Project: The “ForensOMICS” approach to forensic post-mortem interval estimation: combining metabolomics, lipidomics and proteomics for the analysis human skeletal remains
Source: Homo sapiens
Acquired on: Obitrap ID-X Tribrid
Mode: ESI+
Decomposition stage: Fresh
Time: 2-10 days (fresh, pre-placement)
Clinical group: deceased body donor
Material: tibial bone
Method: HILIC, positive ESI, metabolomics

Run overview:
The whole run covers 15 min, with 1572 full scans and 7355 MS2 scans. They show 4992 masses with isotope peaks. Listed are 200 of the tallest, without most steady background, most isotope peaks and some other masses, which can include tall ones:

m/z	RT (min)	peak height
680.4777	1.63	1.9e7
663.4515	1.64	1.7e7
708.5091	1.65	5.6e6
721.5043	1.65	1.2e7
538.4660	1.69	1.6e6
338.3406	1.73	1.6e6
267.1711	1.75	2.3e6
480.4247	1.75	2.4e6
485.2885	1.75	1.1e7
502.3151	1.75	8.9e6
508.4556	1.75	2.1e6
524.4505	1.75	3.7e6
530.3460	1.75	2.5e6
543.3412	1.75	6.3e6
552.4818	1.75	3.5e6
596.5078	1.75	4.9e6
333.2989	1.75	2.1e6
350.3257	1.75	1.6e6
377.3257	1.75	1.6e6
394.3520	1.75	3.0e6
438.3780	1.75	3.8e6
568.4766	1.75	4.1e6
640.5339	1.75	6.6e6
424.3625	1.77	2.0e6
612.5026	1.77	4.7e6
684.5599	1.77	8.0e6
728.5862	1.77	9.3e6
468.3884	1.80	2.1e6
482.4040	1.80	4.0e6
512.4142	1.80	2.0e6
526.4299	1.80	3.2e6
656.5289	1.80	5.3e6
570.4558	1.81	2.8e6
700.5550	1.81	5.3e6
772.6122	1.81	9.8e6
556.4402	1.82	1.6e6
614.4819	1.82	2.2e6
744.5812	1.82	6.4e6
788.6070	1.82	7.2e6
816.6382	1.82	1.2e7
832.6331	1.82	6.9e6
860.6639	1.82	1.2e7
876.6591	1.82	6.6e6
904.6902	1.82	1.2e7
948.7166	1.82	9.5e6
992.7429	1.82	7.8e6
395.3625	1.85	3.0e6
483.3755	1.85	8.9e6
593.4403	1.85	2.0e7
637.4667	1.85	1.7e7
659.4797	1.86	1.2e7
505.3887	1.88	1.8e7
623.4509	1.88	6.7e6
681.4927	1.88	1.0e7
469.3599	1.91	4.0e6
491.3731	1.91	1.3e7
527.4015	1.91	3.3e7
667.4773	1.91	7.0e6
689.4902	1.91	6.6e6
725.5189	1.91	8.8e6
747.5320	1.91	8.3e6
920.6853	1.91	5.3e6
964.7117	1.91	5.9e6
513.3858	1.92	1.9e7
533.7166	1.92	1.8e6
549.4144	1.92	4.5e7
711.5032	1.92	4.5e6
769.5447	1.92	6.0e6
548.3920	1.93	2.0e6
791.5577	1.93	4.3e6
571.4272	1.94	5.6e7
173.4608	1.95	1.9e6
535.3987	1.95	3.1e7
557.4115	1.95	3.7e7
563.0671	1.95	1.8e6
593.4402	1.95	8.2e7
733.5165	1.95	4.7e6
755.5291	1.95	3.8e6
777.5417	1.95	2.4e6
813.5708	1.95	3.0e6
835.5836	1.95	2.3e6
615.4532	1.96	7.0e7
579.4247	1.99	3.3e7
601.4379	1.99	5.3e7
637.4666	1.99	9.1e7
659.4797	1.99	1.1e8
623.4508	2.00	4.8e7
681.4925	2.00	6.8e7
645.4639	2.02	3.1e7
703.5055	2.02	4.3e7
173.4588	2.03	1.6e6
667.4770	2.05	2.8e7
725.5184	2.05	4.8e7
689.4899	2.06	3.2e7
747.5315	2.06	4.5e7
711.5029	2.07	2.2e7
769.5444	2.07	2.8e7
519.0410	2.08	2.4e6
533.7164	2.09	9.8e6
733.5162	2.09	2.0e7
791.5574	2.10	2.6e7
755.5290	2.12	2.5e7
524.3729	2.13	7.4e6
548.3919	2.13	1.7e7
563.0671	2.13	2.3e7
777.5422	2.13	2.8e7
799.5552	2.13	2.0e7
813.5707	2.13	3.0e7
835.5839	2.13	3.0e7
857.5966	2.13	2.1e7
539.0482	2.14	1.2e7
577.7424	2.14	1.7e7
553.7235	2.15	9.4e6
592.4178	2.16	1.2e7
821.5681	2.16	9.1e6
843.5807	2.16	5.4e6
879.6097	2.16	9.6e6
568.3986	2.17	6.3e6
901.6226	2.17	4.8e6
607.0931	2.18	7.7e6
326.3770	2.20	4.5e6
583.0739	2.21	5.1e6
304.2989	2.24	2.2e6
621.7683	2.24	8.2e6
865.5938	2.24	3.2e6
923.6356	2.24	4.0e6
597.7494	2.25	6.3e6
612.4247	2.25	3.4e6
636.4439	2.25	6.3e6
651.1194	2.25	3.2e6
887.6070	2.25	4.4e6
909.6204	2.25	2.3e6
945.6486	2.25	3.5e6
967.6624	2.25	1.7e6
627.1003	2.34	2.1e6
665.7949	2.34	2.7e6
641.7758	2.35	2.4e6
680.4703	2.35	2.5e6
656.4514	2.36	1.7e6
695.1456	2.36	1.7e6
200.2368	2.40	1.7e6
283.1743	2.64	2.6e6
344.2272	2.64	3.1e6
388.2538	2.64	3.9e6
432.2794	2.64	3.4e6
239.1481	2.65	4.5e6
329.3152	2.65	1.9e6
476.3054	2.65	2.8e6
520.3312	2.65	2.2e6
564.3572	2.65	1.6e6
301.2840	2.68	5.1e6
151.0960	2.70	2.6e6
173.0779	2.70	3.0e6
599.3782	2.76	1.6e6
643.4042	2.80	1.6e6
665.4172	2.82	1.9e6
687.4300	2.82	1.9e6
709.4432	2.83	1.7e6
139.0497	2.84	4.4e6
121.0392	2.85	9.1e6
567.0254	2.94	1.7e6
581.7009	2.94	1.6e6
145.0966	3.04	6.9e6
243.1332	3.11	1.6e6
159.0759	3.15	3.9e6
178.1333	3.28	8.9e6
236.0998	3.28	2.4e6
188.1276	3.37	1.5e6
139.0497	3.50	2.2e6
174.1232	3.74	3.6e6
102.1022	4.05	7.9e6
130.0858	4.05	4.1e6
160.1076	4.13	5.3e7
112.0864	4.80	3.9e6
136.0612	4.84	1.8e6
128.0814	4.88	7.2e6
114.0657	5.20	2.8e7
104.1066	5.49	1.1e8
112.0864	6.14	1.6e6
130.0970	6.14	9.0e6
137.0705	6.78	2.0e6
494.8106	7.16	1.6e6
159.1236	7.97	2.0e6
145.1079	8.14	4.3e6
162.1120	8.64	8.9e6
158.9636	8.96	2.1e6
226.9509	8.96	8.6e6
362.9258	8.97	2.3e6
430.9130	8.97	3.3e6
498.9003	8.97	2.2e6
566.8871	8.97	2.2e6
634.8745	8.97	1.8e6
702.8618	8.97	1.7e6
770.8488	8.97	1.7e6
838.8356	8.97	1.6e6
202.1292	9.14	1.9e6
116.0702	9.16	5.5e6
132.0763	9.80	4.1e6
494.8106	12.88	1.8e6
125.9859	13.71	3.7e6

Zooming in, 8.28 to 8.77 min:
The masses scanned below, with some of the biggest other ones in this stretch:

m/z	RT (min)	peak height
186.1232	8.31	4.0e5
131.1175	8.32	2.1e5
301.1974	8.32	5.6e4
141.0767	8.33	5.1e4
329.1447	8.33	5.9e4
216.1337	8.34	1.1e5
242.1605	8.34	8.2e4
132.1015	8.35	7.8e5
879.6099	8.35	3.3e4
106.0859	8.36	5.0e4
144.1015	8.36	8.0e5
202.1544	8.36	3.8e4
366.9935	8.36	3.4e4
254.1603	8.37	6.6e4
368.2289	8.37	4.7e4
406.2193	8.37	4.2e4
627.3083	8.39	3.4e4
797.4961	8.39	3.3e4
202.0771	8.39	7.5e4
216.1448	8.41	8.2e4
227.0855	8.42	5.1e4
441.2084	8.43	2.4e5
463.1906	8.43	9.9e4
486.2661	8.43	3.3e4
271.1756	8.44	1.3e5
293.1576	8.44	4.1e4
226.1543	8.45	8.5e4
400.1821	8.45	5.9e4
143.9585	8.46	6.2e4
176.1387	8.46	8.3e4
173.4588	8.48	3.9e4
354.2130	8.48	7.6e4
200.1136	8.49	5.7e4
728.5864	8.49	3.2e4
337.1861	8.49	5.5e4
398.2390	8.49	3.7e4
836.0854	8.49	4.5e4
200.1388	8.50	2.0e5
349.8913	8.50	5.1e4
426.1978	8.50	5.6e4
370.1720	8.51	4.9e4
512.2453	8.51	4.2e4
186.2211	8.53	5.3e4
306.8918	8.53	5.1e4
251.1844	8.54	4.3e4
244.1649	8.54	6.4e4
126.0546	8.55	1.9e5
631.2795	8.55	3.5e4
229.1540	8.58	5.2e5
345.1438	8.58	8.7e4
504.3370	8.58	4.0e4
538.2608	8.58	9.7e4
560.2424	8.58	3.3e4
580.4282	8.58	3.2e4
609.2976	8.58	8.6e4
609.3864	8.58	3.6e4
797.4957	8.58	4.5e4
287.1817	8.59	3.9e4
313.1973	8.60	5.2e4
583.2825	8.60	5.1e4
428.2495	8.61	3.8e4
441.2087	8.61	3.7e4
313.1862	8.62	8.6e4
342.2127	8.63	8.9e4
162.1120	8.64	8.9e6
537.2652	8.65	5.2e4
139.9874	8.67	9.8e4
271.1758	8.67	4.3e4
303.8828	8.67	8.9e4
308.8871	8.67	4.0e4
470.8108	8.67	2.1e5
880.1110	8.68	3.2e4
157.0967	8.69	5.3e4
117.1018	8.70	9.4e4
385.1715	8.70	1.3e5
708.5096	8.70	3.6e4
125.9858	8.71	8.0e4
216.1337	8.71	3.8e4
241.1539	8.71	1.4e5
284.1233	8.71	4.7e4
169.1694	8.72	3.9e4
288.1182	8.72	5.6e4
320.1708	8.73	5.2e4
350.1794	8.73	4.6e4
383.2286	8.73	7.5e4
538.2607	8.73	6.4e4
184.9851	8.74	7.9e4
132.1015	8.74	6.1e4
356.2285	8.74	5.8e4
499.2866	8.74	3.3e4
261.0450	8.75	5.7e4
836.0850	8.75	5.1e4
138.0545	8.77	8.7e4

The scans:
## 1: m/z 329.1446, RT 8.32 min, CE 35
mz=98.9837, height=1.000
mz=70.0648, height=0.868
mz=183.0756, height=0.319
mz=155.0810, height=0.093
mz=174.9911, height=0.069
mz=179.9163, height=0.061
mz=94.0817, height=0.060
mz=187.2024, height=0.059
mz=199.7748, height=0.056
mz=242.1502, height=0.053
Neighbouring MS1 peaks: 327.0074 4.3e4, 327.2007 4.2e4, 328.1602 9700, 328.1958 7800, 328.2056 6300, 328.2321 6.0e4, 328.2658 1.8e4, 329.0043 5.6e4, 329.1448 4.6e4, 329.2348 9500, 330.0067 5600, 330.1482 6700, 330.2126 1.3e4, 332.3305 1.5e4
Tentative composition C13H21N4O6+. Confidence 0.58. The spectrum may be mixed.
Ranked candidates for C13H20N4O6 [M+H]+:
CC(NC(=O)C1CCCN1C(=O)CNC=O)C(=O)NCC(=O)O (in silico) (15%)
not listed (85%)
Peaks:
m/z 183.0756 C8H11N2O3+
m/z 155.0810 C7H11N2O2+
m/z 70.0648 C4H8N+

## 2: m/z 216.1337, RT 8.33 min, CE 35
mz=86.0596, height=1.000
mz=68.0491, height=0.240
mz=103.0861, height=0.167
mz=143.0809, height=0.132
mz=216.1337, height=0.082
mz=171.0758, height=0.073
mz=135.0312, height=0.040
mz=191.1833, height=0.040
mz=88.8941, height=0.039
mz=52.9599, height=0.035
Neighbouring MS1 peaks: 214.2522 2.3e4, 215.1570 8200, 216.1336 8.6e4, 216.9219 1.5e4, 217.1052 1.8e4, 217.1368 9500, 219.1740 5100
C9H18N3O3+; most likely C9H17N3O3 as [M+H]+. No structure assigned. Confidence 0.99. Likely class: Carboxylic acids and derivatives.
Ranked candidates for C9H17N3O3 [M+H]+:
CCNC(=O)CNC(=O)C1CC(O)CN1 (43%)
CN(C)C(=O)CNC(=O)C1CC(O)CN1 (36%)
not listed (21%)
Peaks:
m/z 216.1337 C9H18N3O3+ precursor
m/z 171.0758 C7H11N2O3+
m/z 143.0809 C6H11N2O2+
m/z 103.0861 C4H11N2O+
m/z 86.0596 C4H8NO+
m/z 68.0491 C4H6N+

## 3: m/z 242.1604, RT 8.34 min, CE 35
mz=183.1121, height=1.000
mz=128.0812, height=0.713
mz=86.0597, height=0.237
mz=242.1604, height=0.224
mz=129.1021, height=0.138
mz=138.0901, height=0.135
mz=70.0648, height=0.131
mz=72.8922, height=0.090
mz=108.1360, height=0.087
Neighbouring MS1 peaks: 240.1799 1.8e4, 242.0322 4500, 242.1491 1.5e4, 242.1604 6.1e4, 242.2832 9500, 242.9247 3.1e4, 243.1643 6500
C10H20N5O2+; most likely C10H19N5O2 as [M+H]+. No structure assigned. Confidence 0.98. Likely class: Carboxylic acids and derivatives.
Ranked candidates for C10H19N5O2 [M+H]+:
NC(=O)C1CCCN1C(=O)CCCN=C(N)N (in silico) (15%)
NC(N)=NCCCC(=O)NC(=O)C1CCCN1 (in silico) (4%)
NC(N)=NCCCC(=O)NC1CCCNC1=O (in silico) (3%)
not listed (78%)
Peaks:
m/z 242.1604 C10H20N5O2+ precursor
m/z 183.1121 C9H15N2O2+
m/z 138.0901 C8H12NO+
m/z 129.1021 C6H13N2O+
m/z 128.0812 C5H10N3O+
m/z 86.0597 C4H8NO+
m/z 70.0648 C4H8N+

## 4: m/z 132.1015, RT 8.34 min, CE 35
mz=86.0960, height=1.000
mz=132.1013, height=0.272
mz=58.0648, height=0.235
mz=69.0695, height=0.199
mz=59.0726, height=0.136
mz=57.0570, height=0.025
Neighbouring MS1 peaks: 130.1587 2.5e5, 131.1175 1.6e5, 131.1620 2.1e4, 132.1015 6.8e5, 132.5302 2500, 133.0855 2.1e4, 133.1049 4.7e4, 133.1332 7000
[M+H]+ of C6H13NO2; a weak lead is Isoleucine, CCC(C)C(N)C(=O)O or something close to it. Confidence 0.51. Likely class: Carboxylic acids and derivatives.
Peaks:
m/z 132.1013 C6H14NO2+ precursor
m/z 86.0960 C5H12N+
m/z 69.0695 C5H9+
m/z 58.0648 C3H8N+

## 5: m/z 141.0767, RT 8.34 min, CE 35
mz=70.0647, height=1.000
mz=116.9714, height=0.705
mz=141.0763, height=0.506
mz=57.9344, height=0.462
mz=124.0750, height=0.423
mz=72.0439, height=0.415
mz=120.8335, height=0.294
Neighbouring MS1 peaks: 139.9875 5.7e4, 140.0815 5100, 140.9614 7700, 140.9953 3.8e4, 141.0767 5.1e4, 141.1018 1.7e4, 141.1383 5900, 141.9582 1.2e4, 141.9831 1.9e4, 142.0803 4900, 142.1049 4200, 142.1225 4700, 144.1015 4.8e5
Tentative composition C5H9N4O+. The spectrum may be mixed.

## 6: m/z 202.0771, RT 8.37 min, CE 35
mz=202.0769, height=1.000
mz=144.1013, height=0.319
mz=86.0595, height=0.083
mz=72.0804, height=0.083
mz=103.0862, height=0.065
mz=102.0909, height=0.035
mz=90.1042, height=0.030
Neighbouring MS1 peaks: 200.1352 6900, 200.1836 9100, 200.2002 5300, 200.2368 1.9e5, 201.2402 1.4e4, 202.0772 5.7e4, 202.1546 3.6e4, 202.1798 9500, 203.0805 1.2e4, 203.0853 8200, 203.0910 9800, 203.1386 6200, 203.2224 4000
Formula: undetermined. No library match.

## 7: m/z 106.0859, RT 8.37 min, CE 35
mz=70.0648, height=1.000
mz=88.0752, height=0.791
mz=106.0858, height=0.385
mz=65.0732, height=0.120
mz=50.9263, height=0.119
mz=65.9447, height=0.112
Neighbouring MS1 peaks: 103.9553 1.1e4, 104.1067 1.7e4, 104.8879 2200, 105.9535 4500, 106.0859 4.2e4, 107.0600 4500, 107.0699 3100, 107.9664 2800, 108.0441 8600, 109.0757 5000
C4H12NO2+; most likely C4H11NO2 as [M+H]+. No structure assigned. Confidence 0.87.
Ranked candidates for C4H11NO2 [M+H]+:
Diethanolamine, OCCNCCO (43%)
1-[hydroxy(methyl)amino]propan-2-ol, CC(O)CN(C)O (9%)
1-amino-2-methylpropane-1,2-diol, CC(C)(O)C(N)O (3%)
not listed (45%)
Peaks:
m/z 106.0858 C4H12NO2+ precursor
m/z 88.0752 C4H10NO+
m/z 70.0648 C4H8N+

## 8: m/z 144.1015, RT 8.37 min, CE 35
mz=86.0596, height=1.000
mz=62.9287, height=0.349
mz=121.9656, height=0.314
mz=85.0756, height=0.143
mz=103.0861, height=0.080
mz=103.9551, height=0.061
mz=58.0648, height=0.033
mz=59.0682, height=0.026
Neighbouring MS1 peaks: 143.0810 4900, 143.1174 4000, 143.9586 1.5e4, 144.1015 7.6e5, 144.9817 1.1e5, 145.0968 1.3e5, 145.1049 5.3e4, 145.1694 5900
Ion formula C7H14NO2+; adduct and structure open. Confidence 0.99.
Peaks:
m/z 86.0596 C4H8NO+

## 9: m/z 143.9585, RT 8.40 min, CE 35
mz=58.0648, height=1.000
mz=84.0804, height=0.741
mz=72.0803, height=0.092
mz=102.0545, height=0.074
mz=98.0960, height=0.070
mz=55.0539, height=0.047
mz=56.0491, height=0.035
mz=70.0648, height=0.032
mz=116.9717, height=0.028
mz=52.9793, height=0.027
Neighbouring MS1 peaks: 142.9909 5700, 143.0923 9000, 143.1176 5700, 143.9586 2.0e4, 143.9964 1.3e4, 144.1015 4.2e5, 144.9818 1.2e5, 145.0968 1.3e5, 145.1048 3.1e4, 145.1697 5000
Formula: undetermined. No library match. The spectrum may be mixed.

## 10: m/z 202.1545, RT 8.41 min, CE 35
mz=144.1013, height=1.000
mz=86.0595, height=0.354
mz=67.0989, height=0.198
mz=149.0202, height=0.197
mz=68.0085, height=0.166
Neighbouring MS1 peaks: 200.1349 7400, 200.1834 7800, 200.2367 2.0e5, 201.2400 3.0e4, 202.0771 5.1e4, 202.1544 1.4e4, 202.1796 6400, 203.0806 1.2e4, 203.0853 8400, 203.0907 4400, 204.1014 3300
Ion formula C9H20N3O2+; adduct and structure open. Confidence 0.97.
Peaks:
m/z 144.1013 C7H14NO2+
m/z 86.0595 C4H8NO+

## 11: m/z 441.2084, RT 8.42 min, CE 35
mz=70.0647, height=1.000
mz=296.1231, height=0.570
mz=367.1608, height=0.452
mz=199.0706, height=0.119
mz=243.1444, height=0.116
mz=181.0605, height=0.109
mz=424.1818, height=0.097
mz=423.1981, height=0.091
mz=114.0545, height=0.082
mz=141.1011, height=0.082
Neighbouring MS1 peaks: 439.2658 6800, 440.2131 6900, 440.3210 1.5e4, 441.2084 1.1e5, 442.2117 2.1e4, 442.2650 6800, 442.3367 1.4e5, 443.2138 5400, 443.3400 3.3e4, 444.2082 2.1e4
Tentative composition C18H29N6O7+. Another ion of the same compound would help confirm this. Confidence 0.74.
Peaks:
m/z 424.1818 C18H26N5O7+
m/z 296.1231 C13H18N3O5+
m/z 243.1444 C10H19N4O3+
m/z 199.0706 C8H11N2O4+
m/z 181.0605 C8H9N2O3+
m/z 141.1011 C7H13N2O+
m/z 114.0545 C5H8NO2+
m/z 70.0647 C4H8N+

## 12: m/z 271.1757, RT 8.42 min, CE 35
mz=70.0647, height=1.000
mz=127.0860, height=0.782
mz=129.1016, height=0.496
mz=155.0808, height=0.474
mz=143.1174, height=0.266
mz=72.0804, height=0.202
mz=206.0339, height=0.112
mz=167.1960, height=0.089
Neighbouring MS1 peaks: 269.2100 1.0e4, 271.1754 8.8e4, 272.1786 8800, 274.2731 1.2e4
C12H23N4O3+; most likely C12H22N4O3 as [M+H]+. No structure assigned. Confidence 0.88.
Ranked candidates for C12H22N4O3 [M+H]+:
CC(C)C(NC(=O)CNC(=O)C1CCCN1)C(N)=O (in silico) (9%)
CC(C)C(NC(=O)C1CCCN1C(=O)CN)C(N)=O (in silico) (6%)
not listed (85%)
Peaks:
m/z 155.0808 C7H11N2O2+
m/z 143.1174 C7H15N2O+
m/z 129.1016 C6H13N2O+
m/z 127.0860 C6H11N2O+
m/z 72.0804 C4H10N+
m/z 70.0647 C4H8N+

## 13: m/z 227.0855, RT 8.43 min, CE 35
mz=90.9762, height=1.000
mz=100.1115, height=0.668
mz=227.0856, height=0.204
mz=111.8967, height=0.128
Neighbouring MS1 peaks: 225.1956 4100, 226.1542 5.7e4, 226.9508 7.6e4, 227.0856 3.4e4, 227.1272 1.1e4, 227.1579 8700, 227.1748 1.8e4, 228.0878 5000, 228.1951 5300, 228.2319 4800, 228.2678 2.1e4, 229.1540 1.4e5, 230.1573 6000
Likely siloxane background ion. This scan alone may not settle the call. Confidence 0.93. The spectrum may be mixed.

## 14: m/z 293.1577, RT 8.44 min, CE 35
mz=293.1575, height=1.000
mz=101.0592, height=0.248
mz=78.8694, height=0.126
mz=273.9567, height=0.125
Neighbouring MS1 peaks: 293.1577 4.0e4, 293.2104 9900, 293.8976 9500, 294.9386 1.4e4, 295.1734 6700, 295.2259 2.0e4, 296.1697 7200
Elutes with scan 12, and the two masses fit one molecule, C12H22N4O3, as [M+H]+ there and [M+Na]+ here. That would make the ion C12H22N4NaO3+.

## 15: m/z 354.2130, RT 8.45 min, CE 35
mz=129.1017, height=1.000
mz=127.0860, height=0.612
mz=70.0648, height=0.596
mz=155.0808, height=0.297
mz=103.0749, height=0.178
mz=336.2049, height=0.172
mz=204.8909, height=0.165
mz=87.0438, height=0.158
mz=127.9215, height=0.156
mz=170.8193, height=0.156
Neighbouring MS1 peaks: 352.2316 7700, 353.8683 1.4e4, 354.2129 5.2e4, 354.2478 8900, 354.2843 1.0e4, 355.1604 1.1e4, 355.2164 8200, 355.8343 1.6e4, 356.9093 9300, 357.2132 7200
C16H28N5O4+; most likely C16H27N5O4 as [M+H]+. No structure assigned. This scan alone may not settle the call. Confidence 0.89.
Ranked candidates for C16H27N5O4 [M+H]+:
CC(NC(=O)C1CCCN1C(=O)CN)C(=O)NCC(=O)N1CCCC1 (in silico) (8%)
CNC(=O)C1CCCN1C(=O)C(C)NC(=O)C1CCCN1C(=O)CN (in silico) (3%)
not listed (89%)
Peaks:
m/z 155.0808 C7H11N2O2+
m/z 129.1017 C6H13N2O+
m/z 127.0860 C6H11N2O+
m/z 103.0749 C5H11O2+
m/z 87.0438 C4H7O2+
m/z 70.0648 C4H8N+

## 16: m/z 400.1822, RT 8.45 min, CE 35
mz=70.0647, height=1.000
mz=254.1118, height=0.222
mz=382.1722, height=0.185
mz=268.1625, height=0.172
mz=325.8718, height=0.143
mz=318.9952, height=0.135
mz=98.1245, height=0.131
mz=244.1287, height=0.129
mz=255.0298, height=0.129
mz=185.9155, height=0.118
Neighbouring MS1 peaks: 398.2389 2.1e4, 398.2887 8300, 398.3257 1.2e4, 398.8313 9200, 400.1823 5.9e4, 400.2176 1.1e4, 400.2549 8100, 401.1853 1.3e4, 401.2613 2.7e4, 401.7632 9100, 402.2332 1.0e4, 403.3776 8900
C16H26N5O7+; most likely C16H25N5O7 as [M+H]+. No structure assigned. This scan alone may not settle the call. Confidence 0.71.
Peaks:
m/z 254.1118 C11H16N3O4+
m/z 244.1287 C10H18N3O4+
m/z 70.0647 C4H8N+

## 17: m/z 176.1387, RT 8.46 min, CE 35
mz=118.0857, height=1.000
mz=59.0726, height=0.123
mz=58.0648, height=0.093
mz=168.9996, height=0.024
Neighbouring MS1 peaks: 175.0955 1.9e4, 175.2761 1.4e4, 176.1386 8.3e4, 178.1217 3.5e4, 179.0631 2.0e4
Tentative composition C7H18N3O2+. Confidence 0.84.
Peaks:
m/z 118.0857 C5H12NO2+
m/z 58.0648 C3H8N+

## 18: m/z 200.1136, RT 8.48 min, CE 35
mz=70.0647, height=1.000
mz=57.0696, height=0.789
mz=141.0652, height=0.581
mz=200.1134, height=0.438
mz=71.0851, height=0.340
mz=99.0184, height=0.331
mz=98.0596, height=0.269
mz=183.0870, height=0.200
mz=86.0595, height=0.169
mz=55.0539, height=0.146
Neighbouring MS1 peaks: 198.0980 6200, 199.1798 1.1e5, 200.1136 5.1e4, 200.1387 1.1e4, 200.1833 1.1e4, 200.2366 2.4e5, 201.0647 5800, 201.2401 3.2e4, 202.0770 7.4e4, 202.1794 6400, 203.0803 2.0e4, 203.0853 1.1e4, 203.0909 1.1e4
C7H14N5O2+; most likely C7H13N5O2 as [M+H]+. No structure assigned. Confidence 0.77. The spectrum may be mixed.
Ranked candidates for C7H13N5O2 [M+H]+:
2-[3-(2,5-dioxoimidazolidin-4-yl)propyl]guanidine, NC(N)=NCCCC1NC(=O)NC1=O (30%)
not listed (70%)
Peaks:
m/z 200.1134 C7H14N5O2+ precursor
m/z 183.0870 C7H11N4O2+
m/z 141.0652 C6H9N2O2+
m/z 99.0184 C3H3N2O2+
m/z 98.0596 C5H8NO+
m/z 86.0595 C4H8NO+
m/z 70.0647 C4H8N+
m/z 57.0696 C4H9+
m/z 55.0539 C4H7+

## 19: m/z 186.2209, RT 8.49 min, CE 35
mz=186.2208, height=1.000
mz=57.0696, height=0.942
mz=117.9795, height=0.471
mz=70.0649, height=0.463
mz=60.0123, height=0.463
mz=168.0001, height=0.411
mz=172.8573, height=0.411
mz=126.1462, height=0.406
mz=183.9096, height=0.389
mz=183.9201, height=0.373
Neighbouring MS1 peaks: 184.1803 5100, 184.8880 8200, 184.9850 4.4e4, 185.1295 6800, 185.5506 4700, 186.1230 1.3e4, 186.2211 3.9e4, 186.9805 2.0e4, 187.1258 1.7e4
Ion formula C12H28N+; adduct and structure open. Much of the strong signal is not assigned to this ion.

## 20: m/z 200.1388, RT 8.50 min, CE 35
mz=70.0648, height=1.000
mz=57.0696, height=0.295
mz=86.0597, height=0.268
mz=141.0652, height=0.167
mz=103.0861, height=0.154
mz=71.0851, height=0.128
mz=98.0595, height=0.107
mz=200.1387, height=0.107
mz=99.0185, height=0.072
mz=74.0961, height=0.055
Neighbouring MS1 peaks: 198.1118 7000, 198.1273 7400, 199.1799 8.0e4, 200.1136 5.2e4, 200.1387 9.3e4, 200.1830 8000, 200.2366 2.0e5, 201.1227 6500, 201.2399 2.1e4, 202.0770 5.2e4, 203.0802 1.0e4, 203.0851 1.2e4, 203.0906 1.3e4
C9H18N3O2+; most likely C9H17N3O2 as [M+H]+. No structure assigned. Confidence 0.87. Likely class: Carboxylic acids and derivatives. The spectrum may be mixed.
Ranked candidates for C9H17N3O2 [M+H]+:
N-(4-amino-4-oxobutyl)pyrrolidine-2-carboxamide, NC(=O)CCCNC(=O)C1CCCN1 (19%)
2-amino-N-(4-amino-4-oxobutyl)pent-4-enamide, C=CCC(N)C(=O)NCCCC(N)=O (4%)
not listed (77%)
Peaks:
m/z 200.1387 C9H18N3O2+ precursor
m/z 141.0652 C6H9N2O2+
m/z 103.0861 C4H11N2O+
m/z 99.0185 C3H3N2O2+
m/z 98.0595 C5H8NO+
m/z 86.0597 C4H8NO+
m/z 74.0961 C4H12N+
m/z 71.0851 C5H11+
m/z 70.0648 C4H8N+
m/z 57.0696 C4H9+

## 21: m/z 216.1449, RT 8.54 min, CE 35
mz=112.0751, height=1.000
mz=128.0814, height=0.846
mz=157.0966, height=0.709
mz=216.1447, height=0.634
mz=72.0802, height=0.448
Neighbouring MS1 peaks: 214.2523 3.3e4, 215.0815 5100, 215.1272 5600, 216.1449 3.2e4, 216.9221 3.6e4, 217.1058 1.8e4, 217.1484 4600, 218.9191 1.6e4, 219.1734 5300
C8H18N5O2+; most likely C8H17N5O2 as [M+H]+. No structure assigned. Confidence 0.96. Likely class: Carboxylic acids and derivatives.
Ranked candidates for C8H17N5O2 [M+H]+:
CC(NC(=O)CCCN=C(N)N)C(N)=O (in silico) (15%)
2-acetamido-5-(diaminomethylideneamino)pentanamide, CC(=O)NC(CCCN=C(N)N)C(N)=O (5%)
CC(N)C(=O)NC(C=O)CCN=C(N)N (in silico) (5%)
not listed (75%)
Peaks:
m/z 216.1447 C8H18N5O2+ precursor
m/z 157.0966 C7H13N2O2+
m/z 128.0814 C5H10N3O+
m/z 112.0751 C6H10NO+
m/z 72.0802 C4H10N+

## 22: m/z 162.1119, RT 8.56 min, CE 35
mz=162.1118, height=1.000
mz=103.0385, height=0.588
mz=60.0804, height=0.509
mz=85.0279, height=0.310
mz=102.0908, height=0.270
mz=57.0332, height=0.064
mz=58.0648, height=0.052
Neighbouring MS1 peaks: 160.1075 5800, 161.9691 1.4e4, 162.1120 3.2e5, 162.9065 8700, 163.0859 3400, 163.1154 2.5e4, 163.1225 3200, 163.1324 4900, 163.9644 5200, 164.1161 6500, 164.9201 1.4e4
Ion formula C7H16NO3+; adduct and structure open. Confidence 1.00.
Peaks:
m/z 162.1118 C7H16NO3+ precursor
m/z 103.0385 C4H7O3+
m/z 102.0908 C5H12NO+
m/z 85.0279 C4H5O2+
m/z 60.0804 C3H10N+
m/z 58.0648 C3H8N+
m/z 57.0332 C3H5O+

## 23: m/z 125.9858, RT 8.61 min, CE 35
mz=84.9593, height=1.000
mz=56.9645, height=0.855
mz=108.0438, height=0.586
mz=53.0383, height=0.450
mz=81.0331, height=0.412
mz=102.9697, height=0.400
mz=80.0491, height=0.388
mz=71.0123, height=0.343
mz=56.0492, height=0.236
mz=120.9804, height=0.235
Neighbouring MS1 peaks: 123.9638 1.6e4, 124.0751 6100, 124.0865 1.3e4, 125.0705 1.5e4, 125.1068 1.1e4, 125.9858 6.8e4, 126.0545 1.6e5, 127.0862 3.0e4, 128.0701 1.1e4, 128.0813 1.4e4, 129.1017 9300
Formula: undetermined. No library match. The spectrum may be mixed.

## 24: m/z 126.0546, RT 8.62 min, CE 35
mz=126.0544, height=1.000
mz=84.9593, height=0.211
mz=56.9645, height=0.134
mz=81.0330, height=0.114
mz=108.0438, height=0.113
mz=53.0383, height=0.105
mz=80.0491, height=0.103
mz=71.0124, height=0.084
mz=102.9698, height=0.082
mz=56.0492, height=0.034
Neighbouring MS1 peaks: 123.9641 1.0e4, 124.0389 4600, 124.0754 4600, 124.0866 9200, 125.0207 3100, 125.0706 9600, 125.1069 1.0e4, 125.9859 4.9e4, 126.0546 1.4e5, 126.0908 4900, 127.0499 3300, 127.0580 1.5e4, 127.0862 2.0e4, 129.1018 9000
C6H8NO2+; most likely C6H7NO2 as [M+H]+. No structure assigned. Confidence 0.80.
Ranked candidates for C6H7NO2 [M+H]+:
7-methyl-4H-1,4-oxazepin-5-one, CC1=CC(=O)NC=CO1 (9%)
2-methyl-4H-1,4-oxazepin-5-one, CC1=CNC(=O)C=CO1 (6%)
Cc1occc(=O)c1N (in silico) (4%)
2-methyl-1,4-oxazepin-6-ol, CC1=CN=CC(O)=CO1 (3%)
Cc1c(N)occc1=O (in silico) (3%)
not listed (75%)
Peaks:
m/z 126.0544 C6H8NO2+ precursor
m/z 108.0438 C6H6NO+
m/z 81.0330 C5H5O+
m/z 80.0491 C5H6N+
m/z 71.0124 C3H3O2+
m/z 56.0492 C3H6N+
m/z 53.0383 C4H5+

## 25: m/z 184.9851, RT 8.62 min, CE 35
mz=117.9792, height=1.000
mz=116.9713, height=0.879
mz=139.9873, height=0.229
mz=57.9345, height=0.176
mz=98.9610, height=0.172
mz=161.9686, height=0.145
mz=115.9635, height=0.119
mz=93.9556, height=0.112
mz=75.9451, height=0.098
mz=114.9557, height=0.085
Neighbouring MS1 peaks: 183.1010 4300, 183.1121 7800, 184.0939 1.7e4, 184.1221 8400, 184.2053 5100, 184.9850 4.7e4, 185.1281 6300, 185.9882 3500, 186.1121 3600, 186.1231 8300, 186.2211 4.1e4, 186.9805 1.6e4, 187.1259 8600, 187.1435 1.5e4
Likely inorganic or metal-containing ion. Confidence 0.80.

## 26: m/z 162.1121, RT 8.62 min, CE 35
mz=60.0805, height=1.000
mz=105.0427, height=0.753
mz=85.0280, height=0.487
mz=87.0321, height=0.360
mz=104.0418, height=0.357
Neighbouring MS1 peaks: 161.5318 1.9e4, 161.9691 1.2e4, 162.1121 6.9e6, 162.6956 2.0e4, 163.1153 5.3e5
Ion formula C7H16NO3+; adduct and structure open. Confidence 1.00.
Peaks:
m/z 85.0280 C4H5O2+
m/z 60.0805 C3H10N+

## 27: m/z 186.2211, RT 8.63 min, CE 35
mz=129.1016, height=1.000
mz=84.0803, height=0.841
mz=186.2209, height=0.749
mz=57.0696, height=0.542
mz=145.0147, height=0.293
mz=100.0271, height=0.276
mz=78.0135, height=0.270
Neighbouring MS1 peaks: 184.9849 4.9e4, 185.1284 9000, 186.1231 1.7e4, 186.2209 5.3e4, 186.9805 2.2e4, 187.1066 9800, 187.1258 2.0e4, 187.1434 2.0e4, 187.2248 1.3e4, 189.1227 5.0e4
Ion formula C12H28N+; adduct and structure open. This scan alone may not settle the call.

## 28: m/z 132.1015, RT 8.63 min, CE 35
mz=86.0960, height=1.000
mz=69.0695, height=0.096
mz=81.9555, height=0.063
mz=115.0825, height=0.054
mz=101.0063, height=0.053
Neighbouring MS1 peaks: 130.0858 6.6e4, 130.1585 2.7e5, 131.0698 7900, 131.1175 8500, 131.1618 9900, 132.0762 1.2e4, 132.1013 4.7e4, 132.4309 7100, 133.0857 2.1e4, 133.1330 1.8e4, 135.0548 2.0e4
C6H14NO2+; most likely C6H13NO2 as [M+H]+. No structure assigned. Confidence 0.92. Likely class: Carboxylic acids and derivatives.
Ranked candidates for C6H13NO2 [M+H]+:
Leucine, CC(C)CC(N)C(=O)O (18%)
Isoleucine, CCC(C)C(N)C(=O)O (12%)
Norleucine, CCCCC(N)C(=O)O (8%)
not listed (62%)
Peaks:
m/z 86.0960 C5H12N+
m/z 69.0695 C5H9+

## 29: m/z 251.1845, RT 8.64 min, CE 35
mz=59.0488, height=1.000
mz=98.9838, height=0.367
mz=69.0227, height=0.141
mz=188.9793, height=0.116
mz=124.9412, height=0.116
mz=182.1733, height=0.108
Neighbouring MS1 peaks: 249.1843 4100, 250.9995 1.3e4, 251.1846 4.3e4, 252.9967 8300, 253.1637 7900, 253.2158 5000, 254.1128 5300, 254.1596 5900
Tentative composition C12H27O5+. Confidence 0.68.
Ranked candidates for C12H26O5 [M+H]+:
Tetrapropylene glycol, CC(O)COC(C)COC(C)COC(C)CO (42%)
not listed (58%)
Peaks:
m/z 59.0488 C3H7O+

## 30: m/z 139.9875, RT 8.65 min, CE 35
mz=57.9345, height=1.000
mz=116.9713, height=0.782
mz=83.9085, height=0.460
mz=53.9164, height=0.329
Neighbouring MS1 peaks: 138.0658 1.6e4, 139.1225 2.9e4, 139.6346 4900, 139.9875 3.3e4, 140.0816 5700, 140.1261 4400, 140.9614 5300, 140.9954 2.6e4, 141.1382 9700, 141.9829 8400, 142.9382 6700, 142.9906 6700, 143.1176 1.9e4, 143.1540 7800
Likely inorganic or metal-containing ion. Confidence 0.65.

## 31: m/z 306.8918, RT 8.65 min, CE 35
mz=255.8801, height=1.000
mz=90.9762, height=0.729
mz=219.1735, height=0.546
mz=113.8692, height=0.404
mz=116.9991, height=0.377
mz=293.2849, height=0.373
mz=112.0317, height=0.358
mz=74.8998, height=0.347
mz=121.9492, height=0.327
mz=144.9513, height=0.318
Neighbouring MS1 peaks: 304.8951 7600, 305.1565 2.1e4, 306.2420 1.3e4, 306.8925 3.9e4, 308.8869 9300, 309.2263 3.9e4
Likely inorganic or metal-containing ion. Confidence 0.65.

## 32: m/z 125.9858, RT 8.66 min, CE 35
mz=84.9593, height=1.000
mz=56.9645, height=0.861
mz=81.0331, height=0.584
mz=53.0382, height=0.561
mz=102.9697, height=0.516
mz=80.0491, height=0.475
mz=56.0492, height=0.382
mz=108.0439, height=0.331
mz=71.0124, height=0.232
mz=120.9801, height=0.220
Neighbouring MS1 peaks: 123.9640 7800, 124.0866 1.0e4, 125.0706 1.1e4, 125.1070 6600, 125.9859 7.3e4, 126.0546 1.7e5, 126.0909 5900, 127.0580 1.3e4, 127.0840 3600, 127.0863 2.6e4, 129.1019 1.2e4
Formula: undetermined. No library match. The spectrum may be mixed.

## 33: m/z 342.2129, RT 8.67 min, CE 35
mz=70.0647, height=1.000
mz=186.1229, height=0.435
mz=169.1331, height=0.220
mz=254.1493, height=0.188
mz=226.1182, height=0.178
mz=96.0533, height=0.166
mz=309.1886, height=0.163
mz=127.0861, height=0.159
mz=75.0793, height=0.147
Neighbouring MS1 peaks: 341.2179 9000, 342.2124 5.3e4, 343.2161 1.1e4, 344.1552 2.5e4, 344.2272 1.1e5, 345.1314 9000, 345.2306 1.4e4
C15H28N5O4+; most likely C15H27N5O4 as [M+H]+. No structure assigned. Confidence 0.70.
Peaks:
m/z 254.1493 C12H20N3O3+
m/z 226.1182 C10H16N3O3+
m/z 186.1229 C8H16N3O2+
m/z 169.1331 C9H17N2O+
m/z 127.0861 C6H11N2O+
m/z 75.0793 C4H11O+
m/z 70.0647 C4H8N+

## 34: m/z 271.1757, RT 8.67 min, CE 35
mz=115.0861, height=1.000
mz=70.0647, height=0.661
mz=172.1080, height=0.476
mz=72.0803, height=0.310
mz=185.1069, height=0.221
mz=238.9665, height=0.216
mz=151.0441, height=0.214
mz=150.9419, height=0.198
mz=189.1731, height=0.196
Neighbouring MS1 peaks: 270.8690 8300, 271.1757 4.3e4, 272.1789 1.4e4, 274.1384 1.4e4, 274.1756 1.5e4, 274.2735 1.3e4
Formula: undetermined. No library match.

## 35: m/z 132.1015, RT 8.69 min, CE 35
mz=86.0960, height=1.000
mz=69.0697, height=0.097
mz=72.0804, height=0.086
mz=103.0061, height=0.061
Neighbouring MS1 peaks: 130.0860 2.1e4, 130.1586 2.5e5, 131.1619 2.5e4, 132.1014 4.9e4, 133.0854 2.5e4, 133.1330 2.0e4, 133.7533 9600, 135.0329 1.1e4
[M+H]+ of C6H13NO2; a weak lead is Leucine, CC(C)CC(N)C(=O)O or something close to it. Confidence 0.55. Likely class: Carboxylic acids and derivatives.
Ranked candidates for C6H13NO2 [M+H]+:
Leucine, CC(C)CC(N)C(=O)O (27%)
Isoleucine, CCC(C)C(N)C(=O)O (9%)
not listed (64%)
Peaks:
m/z 86.0960 C5H12N+
m/z 72.0804 C4H10N+
m/z 69.0697 C5H9+

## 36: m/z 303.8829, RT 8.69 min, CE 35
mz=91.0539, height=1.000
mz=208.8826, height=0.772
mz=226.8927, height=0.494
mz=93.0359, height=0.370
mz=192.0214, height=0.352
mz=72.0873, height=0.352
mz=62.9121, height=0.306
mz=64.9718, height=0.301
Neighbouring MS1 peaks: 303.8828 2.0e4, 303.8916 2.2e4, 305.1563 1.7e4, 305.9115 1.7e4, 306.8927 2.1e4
Likely inorganic or metal-containing ion. This scan alone may not settle the call. Confidence 0.78. The spectrum may be mixed.

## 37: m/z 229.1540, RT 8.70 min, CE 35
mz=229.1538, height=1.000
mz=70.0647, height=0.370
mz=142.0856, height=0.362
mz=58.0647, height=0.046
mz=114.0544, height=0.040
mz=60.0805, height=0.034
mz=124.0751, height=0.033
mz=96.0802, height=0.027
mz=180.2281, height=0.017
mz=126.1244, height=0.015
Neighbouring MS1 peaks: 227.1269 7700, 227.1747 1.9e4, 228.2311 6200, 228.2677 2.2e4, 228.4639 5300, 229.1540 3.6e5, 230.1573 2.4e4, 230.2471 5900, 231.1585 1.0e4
[M]+ of C11H21N2O3; best candidate, uncertain: Tmap, CC(C(=O)N1CCCC1C(=O)[O-])[N+](C)(C)C. Confidence 0.69. Likely class: Carboxylic acids and derivatives.
Ranked candidates for C11H20N2O3 [M]+:
Tmap, CC(C(=O)N1CCCC1C(=O)[O-])[N+](C)(C)C (69%)
not listed (31%)
Peaks:
m/z 229.1538 C11H21N2O3+ precursor
m/z 142.0856 C7H12NO2+
m/z 124.0751 C7H10NO+
m/z 114.0544 C5H8NO2+
m/z 96.0802 C6H10N+
m/z 70.0647 C4H8N+
m/z 60.0805 C3H10N+
m/z 58.0647 C3H8N+

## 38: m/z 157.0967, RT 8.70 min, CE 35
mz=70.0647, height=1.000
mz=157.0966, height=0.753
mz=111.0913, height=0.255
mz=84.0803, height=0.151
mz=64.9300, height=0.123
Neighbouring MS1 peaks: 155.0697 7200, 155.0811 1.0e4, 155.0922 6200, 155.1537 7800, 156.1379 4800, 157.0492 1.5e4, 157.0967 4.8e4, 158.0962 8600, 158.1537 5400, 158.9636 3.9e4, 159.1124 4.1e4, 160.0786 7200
C7H13N2O2+; most likely C7H12N2O2 as [M+H]+. No structure assigned. Confidence 0.88. Likely class: Carboxylic acids and derivatives.
Peaks:
m/z 157.0966 C7H13N2O2+ precursor
m/z 111.0913 C6H11N2+
m/z 84.0803 C5H10N+
m/z 70.0647 C4H8N+

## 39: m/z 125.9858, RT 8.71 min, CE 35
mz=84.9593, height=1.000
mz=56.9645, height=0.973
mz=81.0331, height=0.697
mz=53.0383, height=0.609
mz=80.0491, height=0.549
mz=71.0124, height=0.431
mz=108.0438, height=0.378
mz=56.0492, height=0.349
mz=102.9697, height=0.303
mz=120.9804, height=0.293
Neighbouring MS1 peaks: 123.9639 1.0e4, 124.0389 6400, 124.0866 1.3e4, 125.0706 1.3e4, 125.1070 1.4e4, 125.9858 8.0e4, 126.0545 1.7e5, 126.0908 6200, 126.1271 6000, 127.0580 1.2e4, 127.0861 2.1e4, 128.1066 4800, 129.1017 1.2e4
Formula: undetermined. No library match. The spectrum may be mixed.

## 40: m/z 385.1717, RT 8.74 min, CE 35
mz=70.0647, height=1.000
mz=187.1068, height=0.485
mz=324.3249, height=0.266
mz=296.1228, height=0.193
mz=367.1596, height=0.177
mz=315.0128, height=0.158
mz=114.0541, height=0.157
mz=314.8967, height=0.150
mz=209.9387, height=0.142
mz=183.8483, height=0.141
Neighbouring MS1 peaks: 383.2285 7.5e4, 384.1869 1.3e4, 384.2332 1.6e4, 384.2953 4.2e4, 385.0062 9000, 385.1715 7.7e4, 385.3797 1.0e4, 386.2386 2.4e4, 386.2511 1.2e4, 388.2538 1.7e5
Mass differences fit H2O to 367.1596. Formula: undetermined. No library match.

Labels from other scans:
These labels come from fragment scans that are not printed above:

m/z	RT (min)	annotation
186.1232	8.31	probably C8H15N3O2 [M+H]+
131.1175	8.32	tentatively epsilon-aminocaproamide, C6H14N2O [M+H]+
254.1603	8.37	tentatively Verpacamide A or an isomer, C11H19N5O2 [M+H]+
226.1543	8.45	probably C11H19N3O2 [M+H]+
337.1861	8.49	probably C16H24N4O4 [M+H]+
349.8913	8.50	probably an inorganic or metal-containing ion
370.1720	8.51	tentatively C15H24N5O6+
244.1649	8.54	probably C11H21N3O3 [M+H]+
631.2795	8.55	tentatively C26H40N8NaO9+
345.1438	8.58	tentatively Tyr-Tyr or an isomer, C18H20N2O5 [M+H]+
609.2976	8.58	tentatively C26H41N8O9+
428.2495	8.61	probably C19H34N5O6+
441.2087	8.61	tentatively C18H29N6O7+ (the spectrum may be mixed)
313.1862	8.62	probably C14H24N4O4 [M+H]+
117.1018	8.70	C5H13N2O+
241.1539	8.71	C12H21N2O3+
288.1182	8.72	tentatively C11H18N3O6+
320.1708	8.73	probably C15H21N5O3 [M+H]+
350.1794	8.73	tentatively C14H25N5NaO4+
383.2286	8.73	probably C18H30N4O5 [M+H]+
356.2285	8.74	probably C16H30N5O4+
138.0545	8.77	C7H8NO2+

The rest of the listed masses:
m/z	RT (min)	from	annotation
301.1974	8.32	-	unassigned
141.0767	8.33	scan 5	tentatively C5H9N4O+ (the spectrum may be mixed)
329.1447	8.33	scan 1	tentatively C13H21N4O6+ (the spectrum may be mixed)
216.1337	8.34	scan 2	probably C9H17N3O3 [M+H]+
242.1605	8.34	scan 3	probably C10H19N5O2 [M+H]+
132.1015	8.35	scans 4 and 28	tentatively Isoleucine or an isomer, C6H13NO2 [M+H]+
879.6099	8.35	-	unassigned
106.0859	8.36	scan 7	probably C4H11NO2 [M+H]+
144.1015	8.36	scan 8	C7H14NO2+
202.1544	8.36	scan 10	C9H20N3O2+
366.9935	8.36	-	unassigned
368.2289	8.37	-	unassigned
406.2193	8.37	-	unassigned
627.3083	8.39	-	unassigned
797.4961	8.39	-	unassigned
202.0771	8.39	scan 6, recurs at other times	unassigned (perhaps background, or a peak's tail)
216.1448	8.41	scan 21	probably C8H17N5O2 [M+H]+
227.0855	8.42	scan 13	probably a siloxane background ion
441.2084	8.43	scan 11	tentatively C18H29N6O7+
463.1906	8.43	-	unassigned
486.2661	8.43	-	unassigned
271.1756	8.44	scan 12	probably C12H22N4O3 [M+H]+
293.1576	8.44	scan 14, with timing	probably [M+Na]+ of the molecule that gives 271.1756 (C12H22N4O3)
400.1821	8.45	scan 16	probably C16H25N5O7 [M+H]+
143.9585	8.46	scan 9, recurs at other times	unassigned (perhaps background, or a peak's tail)
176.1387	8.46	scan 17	tentatively C7H18N3O2+
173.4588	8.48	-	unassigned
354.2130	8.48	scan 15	probably C16H27N5O4 [M+H]+
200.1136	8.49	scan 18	probably C7H13N5O2 [M+H]+ (the spectrum may be mixed)
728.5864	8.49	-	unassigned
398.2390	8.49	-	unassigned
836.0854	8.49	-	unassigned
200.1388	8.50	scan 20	probably C9H17N3O2 [M+H]+ (the spectrum may be mixed)
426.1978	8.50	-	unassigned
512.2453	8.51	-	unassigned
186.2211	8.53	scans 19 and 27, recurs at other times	probably C12H28N+ (the spectrum may be mixed) (perhaps background, or a peak's tail)
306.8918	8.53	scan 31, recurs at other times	probably an inorganic or metal-containing ion (perhaps background, or a peak's tail)
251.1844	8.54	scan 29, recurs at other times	tentatively C12H27O5+ (perhaps background, or a peak's tail)
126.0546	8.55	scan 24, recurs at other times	probably C6H7NO2 [M+H]+ (perhaps background, or a peak's tail)
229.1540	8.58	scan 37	tentatively Tmap, C11H21N2O3 [M]+
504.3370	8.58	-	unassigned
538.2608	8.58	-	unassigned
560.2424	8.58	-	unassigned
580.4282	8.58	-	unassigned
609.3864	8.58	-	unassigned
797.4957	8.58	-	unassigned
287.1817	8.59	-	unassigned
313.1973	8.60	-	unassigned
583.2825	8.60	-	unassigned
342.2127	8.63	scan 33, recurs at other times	probably C15H27N5O4 [M+H]+ (perhaps background, or a peak's tail)
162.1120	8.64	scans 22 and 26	C7H16NO3+
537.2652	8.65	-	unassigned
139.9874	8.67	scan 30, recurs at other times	probably an inorganic or metal-containing ion (perhaps background, or a peak's tail)
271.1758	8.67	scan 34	unassigned
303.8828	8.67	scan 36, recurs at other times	probably an inorganic or metal-containing ion (perhaps background, or a peak's tail)
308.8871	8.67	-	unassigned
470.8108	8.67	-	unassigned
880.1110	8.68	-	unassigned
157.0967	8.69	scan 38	probably C7H12N2O2 [M+H]+
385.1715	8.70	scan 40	unassigned
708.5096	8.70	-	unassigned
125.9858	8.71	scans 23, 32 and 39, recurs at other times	unassigned (perhaps background, or a peak's tail)
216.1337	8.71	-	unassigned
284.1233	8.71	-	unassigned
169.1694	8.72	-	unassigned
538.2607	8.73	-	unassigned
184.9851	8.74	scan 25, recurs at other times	probably an inorganic or metal-containing ion (perhaps background, or a peak's tail)
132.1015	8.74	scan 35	tentatively Leucine or an isomer, C6H13NO2 [M+H]+
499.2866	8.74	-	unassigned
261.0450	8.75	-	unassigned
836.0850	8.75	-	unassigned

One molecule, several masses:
- At 8.44 min, 2 masses probably come from one molecule, C12H22N4O3: 271.1756 [M+H]+ and 293.1576 [M+Na]+.